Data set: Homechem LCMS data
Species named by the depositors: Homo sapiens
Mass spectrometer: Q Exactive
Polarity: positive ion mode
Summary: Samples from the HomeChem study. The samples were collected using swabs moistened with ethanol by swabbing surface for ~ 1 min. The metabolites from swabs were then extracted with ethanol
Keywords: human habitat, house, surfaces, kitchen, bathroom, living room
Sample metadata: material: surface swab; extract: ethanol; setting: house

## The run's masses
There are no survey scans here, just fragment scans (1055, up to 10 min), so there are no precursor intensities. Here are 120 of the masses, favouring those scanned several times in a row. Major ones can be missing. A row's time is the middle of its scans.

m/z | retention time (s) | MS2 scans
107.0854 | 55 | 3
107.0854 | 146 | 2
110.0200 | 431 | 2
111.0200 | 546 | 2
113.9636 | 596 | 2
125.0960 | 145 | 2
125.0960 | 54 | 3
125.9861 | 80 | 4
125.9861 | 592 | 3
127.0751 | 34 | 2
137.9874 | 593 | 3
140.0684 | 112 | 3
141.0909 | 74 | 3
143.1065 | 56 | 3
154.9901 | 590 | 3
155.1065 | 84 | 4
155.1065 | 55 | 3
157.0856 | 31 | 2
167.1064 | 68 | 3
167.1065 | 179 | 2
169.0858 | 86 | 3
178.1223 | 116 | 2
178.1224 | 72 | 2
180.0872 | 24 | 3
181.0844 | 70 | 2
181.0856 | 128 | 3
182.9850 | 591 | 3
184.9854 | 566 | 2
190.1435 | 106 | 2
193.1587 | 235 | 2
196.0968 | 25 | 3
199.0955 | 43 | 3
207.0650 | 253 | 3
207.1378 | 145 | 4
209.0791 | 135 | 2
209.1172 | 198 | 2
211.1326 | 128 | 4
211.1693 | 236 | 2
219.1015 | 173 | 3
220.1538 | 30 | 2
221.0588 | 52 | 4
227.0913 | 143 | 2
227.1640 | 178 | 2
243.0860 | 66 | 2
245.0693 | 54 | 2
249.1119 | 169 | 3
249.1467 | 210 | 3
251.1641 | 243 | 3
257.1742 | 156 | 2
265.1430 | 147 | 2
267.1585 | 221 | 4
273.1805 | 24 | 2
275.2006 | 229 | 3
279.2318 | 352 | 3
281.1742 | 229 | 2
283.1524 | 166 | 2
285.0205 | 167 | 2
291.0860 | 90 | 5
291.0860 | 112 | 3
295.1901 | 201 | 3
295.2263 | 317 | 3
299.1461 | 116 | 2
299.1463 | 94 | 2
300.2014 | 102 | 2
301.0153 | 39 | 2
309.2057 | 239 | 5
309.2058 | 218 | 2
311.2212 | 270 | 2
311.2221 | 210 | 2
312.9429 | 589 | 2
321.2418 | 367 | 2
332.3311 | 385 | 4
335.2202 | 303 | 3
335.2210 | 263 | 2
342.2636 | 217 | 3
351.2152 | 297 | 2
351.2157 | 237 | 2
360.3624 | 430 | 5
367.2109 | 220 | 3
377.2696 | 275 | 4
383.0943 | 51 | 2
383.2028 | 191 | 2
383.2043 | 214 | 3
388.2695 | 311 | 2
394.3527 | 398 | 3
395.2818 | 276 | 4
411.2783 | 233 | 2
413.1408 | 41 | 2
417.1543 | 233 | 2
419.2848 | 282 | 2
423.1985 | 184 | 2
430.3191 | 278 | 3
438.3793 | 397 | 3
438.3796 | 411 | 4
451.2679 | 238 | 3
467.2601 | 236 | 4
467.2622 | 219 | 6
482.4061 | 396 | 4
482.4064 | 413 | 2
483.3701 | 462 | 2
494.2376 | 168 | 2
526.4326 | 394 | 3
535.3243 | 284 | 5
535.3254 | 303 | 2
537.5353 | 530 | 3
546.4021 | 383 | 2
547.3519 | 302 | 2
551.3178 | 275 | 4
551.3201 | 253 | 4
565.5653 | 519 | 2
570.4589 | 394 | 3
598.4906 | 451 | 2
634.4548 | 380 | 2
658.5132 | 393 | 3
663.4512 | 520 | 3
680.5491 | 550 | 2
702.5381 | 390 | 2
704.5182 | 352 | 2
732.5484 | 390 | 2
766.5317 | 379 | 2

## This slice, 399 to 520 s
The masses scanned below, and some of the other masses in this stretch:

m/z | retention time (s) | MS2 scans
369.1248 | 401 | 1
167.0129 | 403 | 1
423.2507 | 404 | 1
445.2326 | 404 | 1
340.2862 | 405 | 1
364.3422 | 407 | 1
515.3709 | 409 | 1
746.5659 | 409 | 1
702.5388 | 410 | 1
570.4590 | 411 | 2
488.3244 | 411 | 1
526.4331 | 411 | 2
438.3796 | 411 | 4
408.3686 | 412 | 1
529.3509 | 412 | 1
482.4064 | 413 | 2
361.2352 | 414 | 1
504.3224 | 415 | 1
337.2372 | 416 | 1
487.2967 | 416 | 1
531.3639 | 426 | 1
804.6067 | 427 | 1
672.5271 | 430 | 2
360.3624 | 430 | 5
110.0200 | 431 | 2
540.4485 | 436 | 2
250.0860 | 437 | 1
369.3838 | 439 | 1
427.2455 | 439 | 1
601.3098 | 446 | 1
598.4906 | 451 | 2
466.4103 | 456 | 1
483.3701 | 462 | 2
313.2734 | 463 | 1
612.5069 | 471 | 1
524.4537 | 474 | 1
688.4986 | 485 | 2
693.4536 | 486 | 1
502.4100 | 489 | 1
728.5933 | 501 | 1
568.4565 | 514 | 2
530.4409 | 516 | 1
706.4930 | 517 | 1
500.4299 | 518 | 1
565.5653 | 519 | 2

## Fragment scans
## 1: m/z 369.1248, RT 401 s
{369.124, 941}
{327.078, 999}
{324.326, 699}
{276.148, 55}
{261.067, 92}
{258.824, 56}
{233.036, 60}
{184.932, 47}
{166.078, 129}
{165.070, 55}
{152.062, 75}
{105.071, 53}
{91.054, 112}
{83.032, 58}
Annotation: Ion C21H22O4P+, likely [M+H]+ of C21H21O4P; structure open. Estimated probability 0.89.
Annotated peaks:
  369.124 C21H22O4P+ (precursor)
  327.078 C18H16O4P+ (C3H6 lost)
  261.067 C14H14O3P+ (C7H8O lost)
  233.036 C12H10O3P+ (C9H12O lost)
  166.078 C13H10+•
  165.070 C13H9+
  105.071 C8H9+
  91.054 C7H7+
Structure candidates for C21H21O4P [M+H]+, most likely first:
  44% diphenyl (4-propan-2-ylphenyl) phosphate, CC(C)c1ccc(OP(=O)(Oc2ccccc2)Oc2ccccc2)cc1
  7% 2-Isopropylphenyl diphenyl phosphate, CC(C)c1ccccc1OP(=O)(Oc1ccccc1)Oc1ccccc1
  4% diphenyl (3-propan-2-ylphenyl) phosphate, CC(C)c1cccc(OP(=O)(Oc2ccccc2)Oc2ccccc2)c1
  45% other

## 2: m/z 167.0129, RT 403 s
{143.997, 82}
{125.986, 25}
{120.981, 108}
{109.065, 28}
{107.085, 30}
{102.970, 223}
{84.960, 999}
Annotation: Reads as inorganic or metal-containing ion. Estimated probability 0.80.

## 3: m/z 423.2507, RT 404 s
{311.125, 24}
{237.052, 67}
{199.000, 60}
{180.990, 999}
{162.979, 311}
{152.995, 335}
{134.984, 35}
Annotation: [M+H]+ of C20H39O7P; best candidate, uncertain: dibutyl 2-dibutoxyphosphorylbutanedioate, CCCCOC(=O)CC(C(=O)OCCCC)P(=O)(OCCCC)OCCCC. Estimated probability 0.64. Class: Organic phosphonic acids and derivatives.
Annotated peaks:
  237.052 C8H14O6P+ (C12H26O lost)
  199.000 C4H8O7P+
  180.990 C4H6O6P+
  162.979 C4H4O5P+
  152.995 C3H6O5P+
Structure candidates for C20H39O7P [M+H]+, most likely first:
  64% dibutyl 2-dibutoxyphosphorylbutanedioate, CCCCOC(=O)CC(C(=O)OCCCC)P(=O)(OCCCC)OCCCC
  36% other

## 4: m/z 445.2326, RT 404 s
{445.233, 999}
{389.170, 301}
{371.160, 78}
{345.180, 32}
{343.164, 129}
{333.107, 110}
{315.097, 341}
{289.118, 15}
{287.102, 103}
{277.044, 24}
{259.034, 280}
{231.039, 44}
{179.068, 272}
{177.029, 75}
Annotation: Elutes with scan 3, and the two masses fit one molecule, C20H39O7P, as [M+H]+ there and [M+Na]+ here. [M+Na]+ of C20H39O7P; best candidate, uncertain: dibutyl 2-dibutoxyphosphorylbutanedioate, CCCCOC(=O)CC(C(=O)OCCCC)P(=O)(OCCCC)OCCCC. Estimated probability 0.54. Class: Organic phosphonic acids and derivatives.
Annotated peaks:
  445.233 C20H39NaO7P+ (precursor)
  389.170 C16H31NaO7P+ (C4H8 lost)
  371.160 C16H29NaO6P+ (C4H10O lost)
  345.180 C15H31NaO5P+ (C5H8O2 lost)
  343.164 C15H29NaO5P+ (C5H10O2 lost)
  333.107 C12H23NaO7P+ (C8H16 lost)
  315.097 C12H21NaO6P+ (C8H18O lost)
  289.118 C11H23NaO5P+ (C9H16O2 lost)
  287.102 C11H21NaO5P+ (C9H18O2 lost)
  277.044 C8H15NaO7P+ (C12H24 lost)
  259.034 C8H13NaO6P+ (C12H26O lost)
  231.039 C7H13NaO5P+
  179.068 C8H12NaO3+
  177.029 C4H11NaO4P+
Structure candidates for C20H39O7P [M+Na]+, most likely first:
  54% dibutyl 2-dibutoxyphosphorylbutanedioate, CCCCOC(=O)CC(C(=O)OCCCC)P(=O)(OCCCC)OCCCC
  6% CC(C)COC(=O)CC(C(=O)OCC(C)C)P(=O)(OCC(C)C)OCC(C)C (in silico)
  40% other

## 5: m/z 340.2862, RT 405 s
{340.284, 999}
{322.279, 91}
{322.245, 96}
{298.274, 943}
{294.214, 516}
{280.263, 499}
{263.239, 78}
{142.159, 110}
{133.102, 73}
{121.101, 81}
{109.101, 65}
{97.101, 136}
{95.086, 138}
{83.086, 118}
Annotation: Tentative composition C20H38NO3+. Estimated probability 0.79.
Annotated peaks:
  340.284 C20H38NO3+ (precursor)
  298.274 C18H36NO2+ (C2H2O lost)
  280.263 C18H34NO+ (C2H4O2 lost)
  142.159 C9H20N+ (C11H18O3 lost)
  133.102 C10H13+
  121.101 C9H13+
  109.101 C8H13+
  97.101 C7H13+
  95.086 C7H11+
  83.086 C6H11+

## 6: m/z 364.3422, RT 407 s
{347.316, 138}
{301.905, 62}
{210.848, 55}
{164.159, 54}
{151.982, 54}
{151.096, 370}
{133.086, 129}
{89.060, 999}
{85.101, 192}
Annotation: [M+NH4]+ of C20H42O4; a weak lead is 2-[2-(2-tetradecoxyethoxy)ethoxy]ethanol, CCCCCCCCCCCCCCOCCOCCOCCO or something close to it. Estimated probability 0.60. Class: Organooxygen compounds.
Annotated peaks:
  347.316 C20H43O4+ (NH3 lost)
  151.096 C6H15O4+
  85.101 C6H13+

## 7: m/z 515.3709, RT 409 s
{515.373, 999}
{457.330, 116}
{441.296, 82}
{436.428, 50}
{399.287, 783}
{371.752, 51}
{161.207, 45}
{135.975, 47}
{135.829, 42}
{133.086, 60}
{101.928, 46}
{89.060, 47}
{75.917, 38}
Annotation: Tentative composition C32H51O5+. A better scan would help confirm this.

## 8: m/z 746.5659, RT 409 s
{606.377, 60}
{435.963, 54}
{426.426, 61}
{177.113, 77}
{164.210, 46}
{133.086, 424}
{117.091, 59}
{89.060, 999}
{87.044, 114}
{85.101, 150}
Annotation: Low-mass fragments fit 133.086 C6H13O3+, 117.091 C6H13O2+, 89.060 C4H9O2+, 87.044 C4H7O2+, 85.101 C6H13+.

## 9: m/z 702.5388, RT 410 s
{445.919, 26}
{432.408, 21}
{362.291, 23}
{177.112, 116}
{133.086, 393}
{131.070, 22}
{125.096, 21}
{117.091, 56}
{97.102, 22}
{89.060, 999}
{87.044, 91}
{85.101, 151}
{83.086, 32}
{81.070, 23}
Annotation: Ion C35H76NO12+, likely [M+NH4]+ of C35H72O12; structure open. Estimated probability 0.79.
Annotated peaks:
  177.112 C8H17O4+
  133.086 C6H13O3+
  117.091 C6H13O2+
  89.060 C4H9O2+
  87.044 C4H7O2+
  85.101 C6H13+
Structure candidates for C35H72O12 [M+NH4]+, most likely first:
  47% CCCCCCCCCCCCCOCCOCCOCCOCCOCCOCCOCCOCCOCCOCCOCCO
  4% CC(C)CCCCCCCCCCOCCOCCOCCOCCOCCOCCOCCOCCOCCOCCOCCO
  49% other

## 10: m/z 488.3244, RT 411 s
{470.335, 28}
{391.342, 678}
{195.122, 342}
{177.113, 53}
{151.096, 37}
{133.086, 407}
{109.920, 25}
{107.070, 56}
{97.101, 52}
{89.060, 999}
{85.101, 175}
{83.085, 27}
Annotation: Likely CCCCCCCCCCCCCCOCCOCCOCCOCCOS(=O)(=O)O or a close isomer (C22H46O8S, [M+NH4]+). Estimated probability 0.74.
Annotated peaks:
  391.342 C22H47O5+ (H3NO3S lost)
  195.122 C8H19O5+
  177.113 C8H17O4+
  133.086 C6H13O3+
  107.070 C4H11O3+
  97.101 C7H13+
  89.060 C4H9O2+
  85.101 C6H13+

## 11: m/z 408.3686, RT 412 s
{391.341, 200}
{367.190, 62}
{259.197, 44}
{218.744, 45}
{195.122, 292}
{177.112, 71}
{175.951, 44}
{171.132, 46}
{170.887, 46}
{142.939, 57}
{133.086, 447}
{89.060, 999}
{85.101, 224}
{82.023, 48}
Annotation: [M+NH4]+ of C22H46O5; a weak lead is 2-[2-[2-(2-tetradecoxyethoxy)ethoxy]ethoxy]ethanol, CCCCCCCCCCCCCCOCCOCCOCCOCCO or something close to it. Estimated probability 0.61. Class: Organooxygen compounds.
Annotated peaks:
  391.341 C22H47O5+ (NH3 lost)
  195.122 C8H19O5+
  85.101 C6H13+

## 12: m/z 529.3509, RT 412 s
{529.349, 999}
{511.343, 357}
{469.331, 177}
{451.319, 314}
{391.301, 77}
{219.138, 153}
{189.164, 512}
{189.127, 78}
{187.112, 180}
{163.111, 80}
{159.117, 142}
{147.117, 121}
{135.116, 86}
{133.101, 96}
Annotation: Tentative composition C30H50NaO6+. A better scan would help confirm this. Estimated probability 0.81.
Annotated peaks:
  529.349 C30H50NaO6+ (precursor)
  469.331 C30H45O4+
  219.138 C14H19O2+
  189.164 C14H21+
  189.127 C13H17O+
  187.112 C13H15O+
  163.111 C11H15O+
  159.117 C12H15+
  147.117 C11H15+
  135.116 C10H15+
  133.101 C10H13+

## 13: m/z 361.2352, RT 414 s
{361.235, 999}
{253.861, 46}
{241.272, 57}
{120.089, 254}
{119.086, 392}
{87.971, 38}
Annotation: Ion C20H34NaO4+, likely [M+Na]+ of C20H34O4; structure open. A better scan would help confirm this. Estimated probability 0.70.
Annotated peaks:
  361.235 C20H34NaO4+ (precursor)
  119.086 C9H11+
Structure candidates for C20H34O4 [M+Na]+, most likely first:
  7% aphidicolin, CC1(CO)C(O)CCC2(C)C1CCC1CC3CC12CCC3(O)CO
  93% other

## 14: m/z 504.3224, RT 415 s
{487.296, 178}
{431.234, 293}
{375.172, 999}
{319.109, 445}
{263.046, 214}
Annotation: [M+NH4]+ of C29H43O4P; best candidate, uncertain: CC(C)(C)c1cc2c(c(C(C)(C)C)c1)OP(=O)(O)Oc1c(cc(C(C)(C)C)cc1C(C)(C)C)C2. Estimated probability 0.63.
Annotated peaks:
  487.296 C29H44O4P+ (NH3 lost)
  431.234 C25H36O4P+ (C4H11N lost)
  375.172 C21H28O4P+ (C8H19N lost)
  319.109 C17H20O4P+ (C12H27N lost)
  263.046 C13H12O4P+
Structure candidates for C29H43O4P [M+NH4]+, most likely first:
  63% CC(C)(C)c1cc2c(c(C(C)(C)C)c1)OP(=O)(O)Oc1c(cc(C(C)(C)C)cc1C(C)(C)C)C2
  37% other

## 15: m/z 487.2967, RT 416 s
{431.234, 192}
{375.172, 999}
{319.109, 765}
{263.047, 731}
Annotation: Appears at about the same time as scan 14, and together they fit one molecule, C29H43O4P, as [M+NH4]+ there and [M+H]+ here. [M+H]+ of C29H43O4P; best candidate, uncertain: CC(C)(C)c1cc2c(c(C(C)(C)C)c1)OP(=O)(O)Oc1c(cc(C(C)(C)C)cc1C(C)(C)C)C2. Estimated probability 0.54.
Annotated peaks:
  431.234 C25H36O4P+ (C4H8 lost)
  375.172 C21H28O4P+ (C8H16 lost)
  319.109 C17H20O4P+ (C12H24 lost)
  263.047 C13H12O4P+
Structure candidates for C29H43O4P [M+H]+, most likely first:
  54% CC(C)(C)c1cc2c(c(C(C)(C)C)c1)OP(=O)(O)Oc1c(cc(C(C)(C)C)cc1C(C)(C)C)C2
  4% CC(C)(C)c1ccc2c(C(C)(C)C)c1Cc1c(C(C)(C)C)ccc(c1C(C)(C)C)OP(=O)(O)O2
  4% COP1(=O)Oc2c(cc(C(C)(C)C)cc2C(C)(C)C)-c2cc(C(C)(C)C)cc(C(C)(C)C)c2O1
  4% CC(C)(C)c1cc2c(c(C(C)(C)C)c1)Cc1c(cc(C(C)(C)C)cc1C(C)(C)C)OP(=O)(O)O2
  34% other

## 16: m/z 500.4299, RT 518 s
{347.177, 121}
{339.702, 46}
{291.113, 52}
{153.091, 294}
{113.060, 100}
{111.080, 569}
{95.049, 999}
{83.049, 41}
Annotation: Formula candidates: C29H58NO5+ 0.89. Under C29H58NO5+: peaks explained: 153.091 C9H13O2+, 113.060 C6H9O2+, 111.080 C7H11O+, 95.049 C6H7O+, 83.049 C5H7O+.

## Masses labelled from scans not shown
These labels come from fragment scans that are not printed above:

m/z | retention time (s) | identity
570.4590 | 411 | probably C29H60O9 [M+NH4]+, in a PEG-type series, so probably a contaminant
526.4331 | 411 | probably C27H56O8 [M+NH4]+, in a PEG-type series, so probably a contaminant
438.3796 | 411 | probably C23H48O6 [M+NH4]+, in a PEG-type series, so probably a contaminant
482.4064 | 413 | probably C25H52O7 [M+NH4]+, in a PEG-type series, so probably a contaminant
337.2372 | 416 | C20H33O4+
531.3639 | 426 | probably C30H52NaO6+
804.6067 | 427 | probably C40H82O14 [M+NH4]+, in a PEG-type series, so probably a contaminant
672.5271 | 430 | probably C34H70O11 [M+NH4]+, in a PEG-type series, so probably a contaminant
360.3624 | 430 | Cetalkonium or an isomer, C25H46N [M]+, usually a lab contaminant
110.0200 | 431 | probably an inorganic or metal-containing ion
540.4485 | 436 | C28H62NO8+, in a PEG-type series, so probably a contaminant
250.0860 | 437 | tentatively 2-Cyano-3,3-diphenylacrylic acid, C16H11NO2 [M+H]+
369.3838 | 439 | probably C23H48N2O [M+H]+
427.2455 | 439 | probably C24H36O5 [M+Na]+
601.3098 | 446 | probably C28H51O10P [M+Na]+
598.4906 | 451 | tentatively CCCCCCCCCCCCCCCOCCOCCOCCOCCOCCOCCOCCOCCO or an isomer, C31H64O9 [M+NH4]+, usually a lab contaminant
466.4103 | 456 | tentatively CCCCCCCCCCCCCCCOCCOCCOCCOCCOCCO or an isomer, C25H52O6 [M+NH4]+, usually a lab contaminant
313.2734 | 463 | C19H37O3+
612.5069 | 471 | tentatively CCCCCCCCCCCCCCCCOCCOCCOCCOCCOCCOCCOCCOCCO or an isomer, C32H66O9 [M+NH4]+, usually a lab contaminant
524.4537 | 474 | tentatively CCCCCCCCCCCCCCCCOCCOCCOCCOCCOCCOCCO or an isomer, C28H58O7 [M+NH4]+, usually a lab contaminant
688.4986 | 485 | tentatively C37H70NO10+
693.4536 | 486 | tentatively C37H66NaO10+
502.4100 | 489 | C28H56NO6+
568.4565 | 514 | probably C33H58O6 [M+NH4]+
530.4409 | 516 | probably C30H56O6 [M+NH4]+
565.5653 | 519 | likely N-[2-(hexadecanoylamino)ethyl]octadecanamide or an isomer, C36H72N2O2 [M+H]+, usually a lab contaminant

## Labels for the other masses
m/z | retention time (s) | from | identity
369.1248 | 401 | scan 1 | probably C21H21O4P [M+H]+
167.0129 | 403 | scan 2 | probably an inorganic or metal-containing ion
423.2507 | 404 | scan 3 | tentatively dibutyl 2-dibutoxyphosphorylbutanedioate, C20H39O7P [M+H]+, usually a lab contaminant
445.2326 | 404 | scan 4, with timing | probably [M+Na]+ of the molecule that gives 423.2507 (tentatively dibutyl 2-dibutoxyphosphorylbutanedioate), usually a lab contaminant
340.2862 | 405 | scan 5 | tentatively C20H38NO3+
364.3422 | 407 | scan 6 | tentatively 2-[2-(2-tetradecoxyethoxy)ethoxy]ethanol or an isomer, C20H42O4 [M+NH4]+, usually a lab contaminant
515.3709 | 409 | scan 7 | tentatively C32H51O5+
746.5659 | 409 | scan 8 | unknown
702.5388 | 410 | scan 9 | probably C35H72O12 [M+NH4]+
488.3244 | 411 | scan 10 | likely CCCCCCCCCCCCCCOCCOCCOCCOCCOS(=O)(=O)O or an isomer, C22H46O8S [M+NH4]+, usually a lab contaminant
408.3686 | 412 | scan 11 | tentatively 2-[2-[2-(2-tetradecoxyethoxy)ethoxy]ethoxy]ethanol or an isomer, C22H46O5 [M+NH4]+, usually a lab contaminant
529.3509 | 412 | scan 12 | tentatively C30H50NaO6+
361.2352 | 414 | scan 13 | probably C20H34O4 [M+Na]+
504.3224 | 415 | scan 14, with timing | probably [M+NH4]+ of the molecule that gives 487.2967 (C29H43O4P), usually a lab contaminant
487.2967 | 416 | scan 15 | tentatively CC(C)(C)c1cc2c(c(C(C)(C)C)c1)OP(=O)(O)Oc1c(cc(C(C)(C)C)cc1C(C)(C)C)C2, C29H43O4P [M+H]+, usually a lab contaminant
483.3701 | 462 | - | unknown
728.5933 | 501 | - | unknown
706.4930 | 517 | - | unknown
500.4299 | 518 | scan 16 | unknown

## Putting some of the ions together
- At 404 s, 2 masses probably come from one molecule, tentatively dibutyl 2-dibutoxyphosphorylbutanedioate (C20H39O7P), usually a lab contaminant: 423.2507 [M+H]+ and 445.2326 [M+Na]+.
- At 416 s, 2 masses probably come from one molecule, tentatively CC(C)(C)c1cc2c(c(C(C)(C)C)c1)OP(=O)(O)Oc1c(cc(C(C)(C)C)cc1C(C)(C)C)C2 (C29H43O4P), usually a lab contaminant: 487.2967 [M+H]+ and 504.3224 [M+NH4]+.